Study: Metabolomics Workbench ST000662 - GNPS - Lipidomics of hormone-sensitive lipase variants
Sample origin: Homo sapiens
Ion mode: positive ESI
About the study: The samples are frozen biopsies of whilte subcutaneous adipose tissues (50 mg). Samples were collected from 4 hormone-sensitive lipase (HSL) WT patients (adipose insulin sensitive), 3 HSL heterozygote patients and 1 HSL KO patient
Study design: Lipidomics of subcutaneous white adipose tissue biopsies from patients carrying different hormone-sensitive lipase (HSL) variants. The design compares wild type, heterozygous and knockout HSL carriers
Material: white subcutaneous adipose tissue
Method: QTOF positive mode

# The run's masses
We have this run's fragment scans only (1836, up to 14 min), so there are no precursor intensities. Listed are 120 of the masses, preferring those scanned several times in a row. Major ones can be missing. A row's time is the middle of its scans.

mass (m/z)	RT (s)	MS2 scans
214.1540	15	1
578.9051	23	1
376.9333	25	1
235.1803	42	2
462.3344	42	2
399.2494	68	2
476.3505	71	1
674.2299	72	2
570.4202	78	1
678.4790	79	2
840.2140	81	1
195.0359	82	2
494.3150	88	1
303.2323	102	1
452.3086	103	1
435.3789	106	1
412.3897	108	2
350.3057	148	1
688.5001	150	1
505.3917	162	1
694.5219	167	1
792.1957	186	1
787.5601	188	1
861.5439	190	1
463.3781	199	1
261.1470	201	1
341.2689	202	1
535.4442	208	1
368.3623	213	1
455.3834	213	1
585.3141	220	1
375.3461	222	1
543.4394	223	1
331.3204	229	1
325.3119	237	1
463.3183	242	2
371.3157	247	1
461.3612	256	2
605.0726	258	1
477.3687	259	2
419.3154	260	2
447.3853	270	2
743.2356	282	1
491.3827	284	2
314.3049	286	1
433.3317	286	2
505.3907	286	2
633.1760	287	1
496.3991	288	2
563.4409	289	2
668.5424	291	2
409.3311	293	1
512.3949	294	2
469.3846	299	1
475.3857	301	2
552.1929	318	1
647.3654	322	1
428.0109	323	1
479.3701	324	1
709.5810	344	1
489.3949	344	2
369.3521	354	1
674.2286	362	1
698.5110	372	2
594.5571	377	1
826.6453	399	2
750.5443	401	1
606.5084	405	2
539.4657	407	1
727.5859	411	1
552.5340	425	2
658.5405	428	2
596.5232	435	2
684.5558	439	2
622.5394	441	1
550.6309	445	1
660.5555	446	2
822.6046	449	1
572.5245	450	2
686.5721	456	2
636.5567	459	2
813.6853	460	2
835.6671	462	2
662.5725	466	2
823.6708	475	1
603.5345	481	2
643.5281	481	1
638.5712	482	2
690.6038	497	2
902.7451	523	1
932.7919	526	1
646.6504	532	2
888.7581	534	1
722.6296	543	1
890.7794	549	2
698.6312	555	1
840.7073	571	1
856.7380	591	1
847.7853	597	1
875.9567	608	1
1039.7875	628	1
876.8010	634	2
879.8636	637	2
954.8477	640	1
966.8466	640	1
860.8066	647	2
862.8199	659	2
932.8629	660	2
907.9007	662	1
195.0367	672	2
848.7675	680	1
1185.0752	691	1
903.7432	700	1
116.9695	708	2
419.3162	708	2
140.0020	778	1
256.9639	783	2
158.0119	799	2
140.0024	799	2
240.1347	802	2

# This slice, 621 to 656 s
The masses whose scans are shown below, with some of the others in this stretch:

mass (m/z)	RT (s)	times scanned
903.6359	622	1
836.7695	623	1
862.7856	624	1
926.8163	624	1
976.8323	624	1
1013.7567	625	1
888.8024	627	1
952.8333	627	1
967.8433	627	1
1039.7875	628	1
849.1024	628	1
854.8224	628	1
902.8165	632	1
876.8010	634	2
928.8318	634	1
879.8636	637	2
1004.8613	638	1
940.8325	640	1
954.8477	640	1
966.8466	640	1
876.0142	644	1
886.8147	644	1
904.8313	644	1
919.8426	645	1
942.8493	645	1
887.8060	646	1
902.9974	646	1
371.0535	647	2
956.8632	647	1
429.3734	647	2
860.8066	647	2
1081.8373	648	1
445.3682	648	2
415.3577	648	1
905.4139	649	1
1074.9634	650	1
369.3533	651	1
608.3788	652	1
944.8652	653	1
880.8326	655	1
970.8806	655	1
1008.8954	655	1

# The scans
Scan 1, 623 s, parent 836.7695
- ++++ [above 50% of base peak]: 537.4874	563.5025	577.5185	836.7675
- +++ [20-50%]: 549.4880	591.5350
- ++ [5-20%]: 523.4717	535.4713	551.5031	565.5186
[M+NH4]+ of TG 49:1, C52H98O6 (rule-based lipid annotation).
Fragment ions:
- 523.4717 = C33H63O4+
- 535.4713 = C34H63O4+
- 537.4874 = C34H65O4+
- 549.4880 = C35H65O4+
- 551.5031 = C35H67O4+
- 563.5025 = C36H67O4+
- 565.5186 = C36H69O4+
- 577.5185 = C37H69O4+
- 591.5350 = C38H71O4+
- 836.7675 = C52H102NO6+ (precursor)

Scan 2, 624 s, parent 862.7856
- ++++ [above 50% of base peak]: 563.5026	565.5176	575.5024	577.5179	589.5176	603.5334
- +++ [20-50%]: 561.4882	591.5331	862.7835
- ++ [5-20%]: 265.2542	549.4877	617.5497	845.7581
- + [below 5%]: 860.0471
triacylglycerol; TG 51:2; C54H100O6; [M+NH4]+.
Fragment ions:
- 265.2542 = C18H33O+
- 549.4877 = C35H65O4+
- 561.4882 = C36H65O4+
- 563.5026 = C36H67O4+
- 565.5176 = C36H69O4+
- 575.5024 = C37H67O4+
- 577.5179 = C37H69O4+
- 589.5176 = C38H69O4+
- 591.5331 = C38H71O4+
- 603.5334 = C39H71O4+
- 617.5497 = C40H73O4+
- 845.7581 = C54H101O6+ (loss of NH3)
- 862.7835 = C54H104NO6+ (precursor)

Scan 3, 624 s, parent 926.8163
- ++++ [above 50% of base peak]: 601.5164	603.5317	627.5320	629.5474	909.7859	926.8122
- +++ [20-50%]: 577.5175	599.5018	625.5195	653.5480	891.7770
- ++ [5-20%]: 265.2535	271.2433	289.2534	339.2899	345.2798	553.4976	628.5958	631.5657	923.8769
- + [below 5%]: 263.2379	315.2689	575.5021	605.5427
Lipid: TG 56:5 (C59H104O6, [M+NH4]+).
Fragment ions:
- 263.2379 = C18H31O+
- 265.2535 = C18H33O+
- 271.2433 = C20H31+
- 289.2534 = C20H33O+
- 315.2689 = C22H35O+
- 339.2899 = C21H39O3+
- 345.2798 = C23H37O2+
- 553.4976 = C38H65O2+
- 575.5021 = C37H67O4+
- 577.5175 = C37H69O4+
- 599.5018 = C39H67O4+
- 625.5195 = C41H69O4+
- 631.5657 = C41H75O4+
- 891.7770 = C59H103O5+ (loss of H2O + NH3)
- 926.8122 = C59H108NO6+ (precursor)

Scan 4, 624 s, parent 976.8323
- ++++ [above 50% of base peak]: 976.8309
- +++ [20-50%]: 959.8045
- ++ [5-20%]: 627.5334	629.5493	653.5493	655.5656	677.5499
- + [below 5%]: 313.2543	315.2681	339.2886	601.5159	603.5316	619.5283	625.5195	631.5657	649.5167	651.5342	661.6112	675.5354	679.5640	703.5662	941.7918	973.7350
Level 3: TG 60:8 | C63H106O6 | [M+NH4]+.
Fragment ions:
- 313.2543 = C22H33O+
- 315.2681 = C22H35O+
- 339.2886 = C21H39O3+
- 619.5283 = C39H71O5+
- 625.5195 = C41H69O4+
- 627.5334 = C41H71O4+
- 629.5493 = C41H73O4+
- 631.5657 = C41H75O4+
- 651.5342 = C43H71O4+
- 653.5493 = C43H73O4+
- 655.5656 = C43H75O4+
- 661.6112 = C43H81O4+
- 675.5354 = C45H71O4+
- 677.5499 = C45H73O4+
- 679.5640 = C45H75O4+
- 703.5662 = C47H75O4+
- 959.8045 = C63H107O6+ (loss of NH3)
- 976.8309 = C63H110NO6+ (precursor)

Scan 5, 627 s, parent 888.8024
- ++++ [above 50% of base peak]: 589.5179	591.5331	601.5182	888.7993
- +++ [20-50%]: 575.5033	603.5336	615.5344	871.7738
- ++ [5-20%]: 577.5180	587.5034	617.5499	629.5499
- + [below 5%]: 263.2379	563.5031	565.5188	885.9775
[M+NH4]+ of TG 53:3, C56H102O6 (rule-based lipid annotation).
Fragment ions:
- 263.2379 = C18H31O+
- 563.5031 = C36H67O4+
- 565.5188 = C36H69O4+
- 575.5033 = C37H67O4+
- 577.5180 = C37H69O4+
- 587.5034 = C38H67O4+
- 589.5179 = C38H69O4+
- 591.5331 = C38H71O4+
- 601.5182 = C39H69O4+
- 603.5336 = C39H71O4+
- 615.5344 = C40H71O4+
- 617.5499 = C40H73O4+
- 629.5499 = C41H73O4+
- 871.7738 = C56H103O6+ (loss of NH3)
- 888.7993 = C56H106NO6+ (precursor)

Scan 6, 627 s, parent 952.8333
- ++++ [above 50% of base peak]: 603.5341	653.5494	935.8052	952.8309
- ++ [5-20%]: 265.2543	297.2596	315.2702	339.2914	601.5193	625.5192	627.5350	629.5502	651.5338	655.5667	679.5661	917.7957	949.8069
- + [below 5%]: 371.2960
triacylglycerol; TG 58:6; C61H106O6; [M+NH4]+.
Fragment ions:
- 265.2543 = C18H33O+
- 297.2596 = C22H33+
- 315.2702 = C22H35O+
- 339.2914 = C21H39O3+
- 371.2960 = C25H39O2+
- 601.5193 = C39H69O4+
- 603.5341 = C39H71O4+
- 625.5192 = C41H69O4+
- 627.5350 = C41H71O4+
- 629.5502 = C41H73O4+
- 651.5338 = C43H71O4+
- 653.5494 = C43H73O4+
- 655.5667 = C43H75O4+
- 679.5661 = C45H75O4+
- 917.7957 = C61H105O5+ (loss of H2O + NH3)
- 935.8052 = C61H107O6+ (loss of NH3)
- 952.8309 = C61H110NO6+ (precursor)

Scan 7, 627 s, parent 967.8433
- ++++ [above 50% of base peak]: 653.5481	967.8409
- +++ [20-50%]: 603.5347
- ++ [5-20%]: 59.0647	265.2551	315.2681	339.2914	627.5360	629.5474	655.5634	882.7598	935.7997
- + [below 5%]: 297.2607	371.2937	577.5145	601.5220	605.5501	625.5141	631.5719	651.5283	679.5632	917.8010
Ion formula probably C61H111N2O6+. Another ion of the same compound would help confirm this.
Fragment ions:
- 315.2681 = C22H35O+
- 339.2914 = C21H39O3+
- 371.2937 = C25H39O2+
- 577.5145 = C32H69N2O6+
- 601.5220 = C39H69O4+
- 625.5141 = C36H69N2O6+
- 627.5360 = C41H71O4+
- 629.5474 = C36H73N2O6+
- 653.5481 = C38H73N2O6+
- 655.5634 = C38H75N2O6+
- 679.5632 = C40H75N2O6+
- 935.7997 = C60H105NO6+•
- 967.8409 = C61H111N2O6+ (precursor)

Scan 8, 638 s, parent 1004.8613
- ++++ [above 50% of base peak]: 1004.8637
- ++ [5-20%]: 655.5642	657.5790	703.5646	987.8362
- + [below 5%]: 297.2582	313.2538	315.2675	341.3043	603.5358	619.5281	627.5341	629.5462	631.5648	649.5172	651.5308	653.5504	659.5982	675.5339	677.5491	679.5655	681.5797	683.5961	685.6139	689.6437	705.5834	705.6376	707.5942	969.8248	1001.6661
triacylglycerol; TG 62:8; C65H110O6; [M+NH4]+.
Fragment ions:
- 297.2582 = C22H33+
- 313.2538 = C22H33O+
- 315.2675 = C22H35O+
- 341.3043 = C21H41O3+
- 603.5358 = C39H71O4+
- 619.5281 = C39H71O5+
- 627.5341 = C41H71O4+
- 631.5648 = C41H75O4+
- 649.5172 = C43H69O4+
- 653.5504 = C43H73O4+
- 655.5642 = C43H75O4+
- 659.5982 = C43H79O4+
- 675.5339 = C45H71O4+
- 677.5491 = C45H73O4+
- 679.5655 = C45H75O4+
- 681.5797 = C45H77O4+
- 683.5961 = C45H79O4+
- 685.6139 = C45H81O4+
- 689.6437 = C45H85O4+
- 703.5646 = C47H75O4+
- 705.5834 = C47H77O4+
- 705.6376 = C45H85O5+
- 969.8248 = C65H109O5+ (loss of H2O + NH3)
- 987.8362 = C65H111O6+ (loss of NH3)
- 1004.8637 = C65H114NO6+ (precursor)

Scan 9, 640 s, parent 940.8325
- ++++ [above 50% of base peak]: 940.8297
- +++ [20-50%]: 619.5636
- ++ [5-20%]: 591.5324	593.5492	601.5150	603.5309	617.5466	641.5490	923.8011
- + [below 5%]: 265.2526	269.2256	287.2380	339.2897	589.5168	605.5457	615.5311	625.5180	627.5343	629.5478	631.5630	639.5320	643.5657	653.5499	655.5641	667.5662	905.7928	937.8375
Ion formula probably C58H111NNaO6+. Another ion of the same compound would help confirm this.
Fragment ions:
- 265.2526 = C18H33O+
- 287.2380 = C20H31O+
- 589.5168 = C36H70NaO4+
- 591.5324 = C36H72NaO4+
- 601.5150 = C37H70NaO4+
- 603.5309 = C37H72NaO4+
- 615.5311 = C38H72NaO4+
- 617.5466 = C38H74NaO4+
- 619.5636 = C38H76NaO4+
- 625.5180 = C39H70NaO4+
- 627.5343 = C39H72NaO4+
- 629.5478 = C39H74NaO4+
- 631.5630 = C39H76NaO4+
- 639.5320 = C40H72NaO4+
- 641.5490 = C40H74NaO4+
- 653.5499 = C41H74NaO4+
- 655.5641 = C41H76NaO4+
- 667.5662 = C42H76NaO4+
- 923.8011 = C58H108NaO6+ (loss of NH3)
- 940.8297 = C58H111NNaO6+ (precursor)

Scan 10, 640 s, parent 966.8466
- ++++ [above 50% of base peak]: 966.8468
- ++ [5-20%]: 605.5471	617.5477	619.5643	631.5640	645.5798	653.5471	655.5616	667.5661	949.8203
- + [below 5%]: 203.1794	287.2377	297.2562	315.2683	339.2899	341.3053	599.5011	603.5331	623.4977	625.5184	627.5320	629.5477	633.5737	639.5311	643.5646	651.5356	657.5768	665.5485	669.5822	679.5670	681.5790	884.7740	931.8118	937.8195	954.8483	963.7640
Composition C62H112NO6+; not identified further.
Fragment ions:
- 203.1794 = C15H23+
- 287.2377 = C20H31O+
- 315.2683 = C22H35O+
- 339.2899 = C21H39O3+
- 341.3053 = C21H41O3+
- 603.5331 = C39H71O4+
- 619.5643 = C40H75O4+
- 625.5184 = C41H69O4+
- 631.5640 = C41H75O4+
- 643.5646 = C42H75O4+
- 645.5798 = C42H77O4+
- 651.5356 = C43H71O4+
- 665.5485 = C44H73O4+
- 667.5661 = C44H75O4+
- 669.5822 = C44H77O4+
- 679.5670 = C45H75O4+
- 884.7740 = C56H102NO6+ (loss of C6H10)
- 931.8118 = C62H107O5+ (loss of H2O + NH3)
- 937.8195 = C61H109O6+ (loss of CH3N)
- 949.8203 = C62H109O6+ (loss of NH3)
- 966.8468 = C62H112NO6+ (precursor)

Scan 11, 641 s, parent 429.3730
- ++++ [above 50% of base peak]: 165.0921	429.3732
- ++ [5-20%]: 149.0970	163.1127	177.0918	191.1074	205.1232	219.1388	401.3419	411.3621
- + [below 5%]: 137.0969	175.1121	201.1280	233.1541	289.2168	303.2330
Composition C29H49O2+; not identified further. Class: Prenol lipids.
Fragment ions:
- 137.0969 = C9H13O+
- 149.0970 = C10H13O+
- 163.1127 = C11H15O+
- 165.0921 = C10H13O2+
- 175.1121 = C12H15O+
- 177.0918 = C11H13O2+
- 191.1074 = C12H15O2+
- 201.1280 = C14H17O+
- 205.1232 = C13H17O2+
- 219.1388 = C14H19O2+
- 233.1541 = C15H21O2+
- 289.2168 = C19H29O2+
- 303.2330 = C20H31O2+
- 401.3419 = C27H45O2+ (loss of C2H4)
- 411.3621 = C29H47O+ (loss of H2O)
- 429.3732 = C29H49O2+ (precursor)

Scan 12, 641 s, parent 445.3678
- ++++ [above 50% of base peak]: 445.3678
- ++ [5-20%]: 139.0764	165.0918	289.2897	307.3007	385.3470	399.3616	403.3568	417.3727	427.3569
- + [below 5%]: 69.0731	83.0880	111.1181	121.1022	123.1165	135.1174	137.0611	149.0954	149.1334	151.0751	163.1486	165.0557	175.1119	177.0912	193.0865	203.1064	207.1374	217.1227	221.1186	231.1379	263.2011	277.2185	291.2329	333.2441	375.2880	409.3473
Composition C29H49O3+; not identified further.
Fragment ions:
- 121.1022 = C9H13+
- 123.1165 = C9H15+
- 135.1174 = C10H15+
- 139.0764 = C8H11O2+
- 149.0954 = C10H13O+
- 149.1334 = C11H17+
- 151.0751 = C9H11O2+
- 163.1486 = C12H19+
- 165.0557 = C9H9O3+
- 165.0918 = C10H13O2+
- 175.1119 = C12H15O+
- 177.0912 = C11H13O2+
- 193.0865 = C11H13O3+
- 203.1064 = C13H15O2+
- 207.1374 = C13H19O2+
- 217.1227 = C14H17O2+
- 221.1186 = C13H17O3+
- 231.1379 = C15H19O2+
- 263.2011 = C17H27O2+
- 289.2897 = C21H37+
- 291.2329 = C19H31O2+
- 307.3007 = C21H39O+
- 333.2441 = C21H33O3+
- 385.3470 = C27H45O+ (loss of C2H4O2)
- 399.3616 = C28H47O+ (loss of CH2O2)
- 403.3568 = C27H47O2+ (loss of C2H2O)
- 409.3473 = C29H45O+ (loss of 2 H2O)
- 417.3727 = C28H49O2+ (loss of CO)
- 427.3569 = C29H47O2+ (loss of H2O)
- 445.3678 = C29H49O3+ (precursor)

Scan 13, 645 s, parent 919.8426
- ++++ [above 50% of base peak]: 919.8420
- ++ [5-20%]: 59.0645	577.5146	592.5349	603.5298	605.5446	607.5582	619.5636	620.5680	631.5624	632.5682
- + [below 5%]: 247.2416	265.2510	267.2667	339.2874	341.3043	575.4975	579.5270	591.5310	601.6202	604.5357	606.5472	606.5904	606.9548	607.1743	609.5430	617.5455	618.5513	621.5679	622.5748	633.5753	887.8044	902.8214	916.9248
Ion formula probably C57H111N2O6+. Another ion of the same compound would help confirm this.
Fragment ions:
- 247.2416 = C18H31+
- 341.3043 = C21H41O3+
- 575.4975 = C32H67N2O6+
- 577.5146 = C32H69N2O6+
- 591.5310 = C33H71N2O6+
- 603.5298 = C34H71N2O6+
- 605.5446 = C34H73N2O6+
- 617.5455 = C35H73N2O6+
- 619.5636 = C35H75N2O6+
- 631.5624 = C36H75N2O6+
- 902.8214 = C57H108NO6+ (loss of NH3)
- 919.8420 = C57H111N2O6+ (precursor)

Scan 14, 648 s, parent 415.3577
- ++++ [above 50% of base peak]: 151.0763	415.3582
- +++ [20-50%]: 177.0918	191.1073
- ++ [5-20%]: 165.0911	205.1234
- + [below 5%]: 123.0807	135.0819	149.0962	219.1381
Composition C28H47O2+; not identified further.
Fragment ions:
- 123.0807 = C8H11O+
- 149.0962 = C10H13O+
- 151.0763 = C9H11O2+
- 165.0911 = C10H13O2+
- 177.0918 = C11H13O2+
- 191.1073 = C12H15O2+
- 205.1234 = C13H17O2+
- 219.1381 = C14H19O2+
- 415.3582 = C28H47O2+ (precursor)

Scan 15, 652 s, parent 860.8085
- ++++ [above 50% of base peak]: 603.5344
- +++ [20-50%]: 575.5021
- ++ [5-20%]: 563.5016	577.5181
Ion C55H106NO5+, likely [M+NH4]+ of C55H102O5; structure open. Class: Glycerolipids.
Fragment ions:
- 563.5016 = C36H67O4+
- 575.5021 = C37H67O4+
- 577.5181 = C37H69O4+
- 603.5344 = C39H71O4+

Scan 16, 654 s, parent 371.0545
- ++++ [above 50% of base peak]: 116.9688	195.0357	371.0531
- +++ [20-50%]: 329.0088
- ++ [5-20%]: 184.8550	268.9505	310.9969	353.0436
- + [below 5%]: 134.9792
Likely metal adduct ion.

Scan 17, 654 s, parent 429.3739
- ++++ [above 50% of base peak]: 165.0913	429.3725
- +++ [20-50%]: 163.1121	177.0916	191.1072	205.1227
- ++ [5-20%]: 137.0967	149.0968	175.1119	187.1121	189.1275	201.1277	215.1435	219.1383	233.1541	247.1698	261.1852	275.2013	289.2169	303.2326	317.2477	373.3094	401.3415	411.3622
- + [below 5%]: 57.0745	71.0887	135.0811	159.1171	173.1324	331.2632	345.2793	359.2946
Composition C29H49O2+; not identified further. Class: Prenol lipids.
Fragment ions:
- 135.0811 = C9H11O+
- 137.0967 = C9H13O+
- 149.0968 = C10H13O+
- 159.1171 = C12H15+
- 163.1121 = C11H15O+
- 165.0913 = C10H13O2+
- 173.1324 = C13H17+
- 175.1119 = C12H15O+
- 177.0916 = C11H13O2+
- 187.1121 = C13H15O+
- 189.1275 = C13H17O+
- 191.1072 = C12H15O2+
- 201.1277 = C14H17O+
- 205.1227 = C13H17O2+
- 215.1435 = C15H19O+
- 219.1383 = C14H19O2+
- 233.1541 = C15H21O2+
- 247.1698 = C16H23O2+
- 261.1852 = C17H25O2+
- 275.2013 = C18H27O2+
- 289.2169 = C19H29O2+
- 303.2326 = C20H31O2+
- 317.2477 = C21H33O2+
- 331.2632 = C22H35O2+ (loss of C7H14)
- 345.2793 = C23H37O2+ (loss of C6H12)
- 359.2946 = C24H39O2+ (loss of C5H10)
- 373.3094 = C25H41O2+ (loss of C4H8)
- 401.3415 = C27H45O2+ (loss of C2H4)
- 411.3622 = C29H47O+ (loss of H2O)
- 429.3725 = C29H49O2+ (precursor)

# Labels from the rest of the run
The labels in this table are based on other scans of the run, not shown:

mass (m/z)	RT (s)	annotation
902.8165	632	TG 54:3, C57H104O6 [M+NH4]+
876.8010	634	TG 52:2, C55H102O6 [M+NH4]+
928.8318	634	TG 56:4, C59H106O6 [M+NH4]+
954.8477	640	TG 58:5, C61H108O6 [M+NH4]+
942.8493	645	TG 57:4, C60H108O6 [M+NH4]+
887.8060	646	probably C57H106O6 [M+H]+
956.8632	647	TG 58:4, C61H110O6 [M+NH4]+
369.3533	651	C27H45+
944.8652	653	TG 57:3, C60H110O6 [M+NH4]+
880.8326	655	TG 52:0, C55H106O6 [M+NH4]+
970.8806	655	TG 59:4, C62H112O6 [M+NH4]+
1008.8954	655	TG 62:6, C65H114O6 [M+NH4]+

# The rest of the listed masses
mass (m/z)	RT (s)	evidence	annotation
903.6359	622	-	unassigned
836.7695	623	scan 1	TG 49:1, C52H98O6 [M+NH4]+
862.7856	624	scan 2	TG 51:2, C54H100O6 [M+NH4]+
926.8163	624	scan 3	TG 56:5, C59H104O6 [M+NH4]+
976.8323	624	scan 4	TG 60:8, C63H106O6 [M+NH4]+
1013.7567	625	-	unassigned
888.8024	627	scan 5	TG 53:3, C56H102O6 [M+NH4]+
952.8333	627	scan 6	TG 58:6, C61H106O6 [M+NH4]+
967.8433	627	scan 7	tentatively C61H111N2O6+
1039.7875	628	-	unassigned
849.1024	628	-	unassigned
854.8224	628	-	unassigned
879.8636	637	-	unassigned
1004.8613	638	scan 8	TG 62:8, C65H110O6 [M+NH4]+
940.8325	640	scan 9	tentatively C58H111NNaO6+
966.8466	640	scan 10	C62H112NO6+
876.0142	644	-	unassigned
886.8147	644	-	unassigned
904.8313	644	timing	probably [M+NH4]+ of the molecule that gives 887.8060 (C57H106O6)
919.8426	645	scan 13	tentatively C57H111N2O6+
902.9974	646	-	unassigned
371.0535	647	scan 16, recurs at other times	probably a metal adduct ion (perhaps background, or a peak's tail)
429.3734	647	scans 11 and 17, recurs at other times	C29H49O2+ (perhaps background, or a peak's tail)
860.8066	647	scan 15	probably C55H102O5 [M+NH4]+
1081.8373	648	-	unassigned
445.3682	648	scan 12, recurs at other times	C29H49O3+ (perhaps background, or a peak's tail)
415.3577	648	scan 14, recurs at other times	C28H47O2+ (perhaps background, or a peak's tail)
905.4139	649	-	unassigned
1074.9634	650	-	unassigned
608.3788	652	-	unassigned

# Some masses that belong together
- At 646 s, 2 masses probably come from one molecule, C57H106O6: 887.8060 [M+H]+ and 904.8313 [M+NH4]+.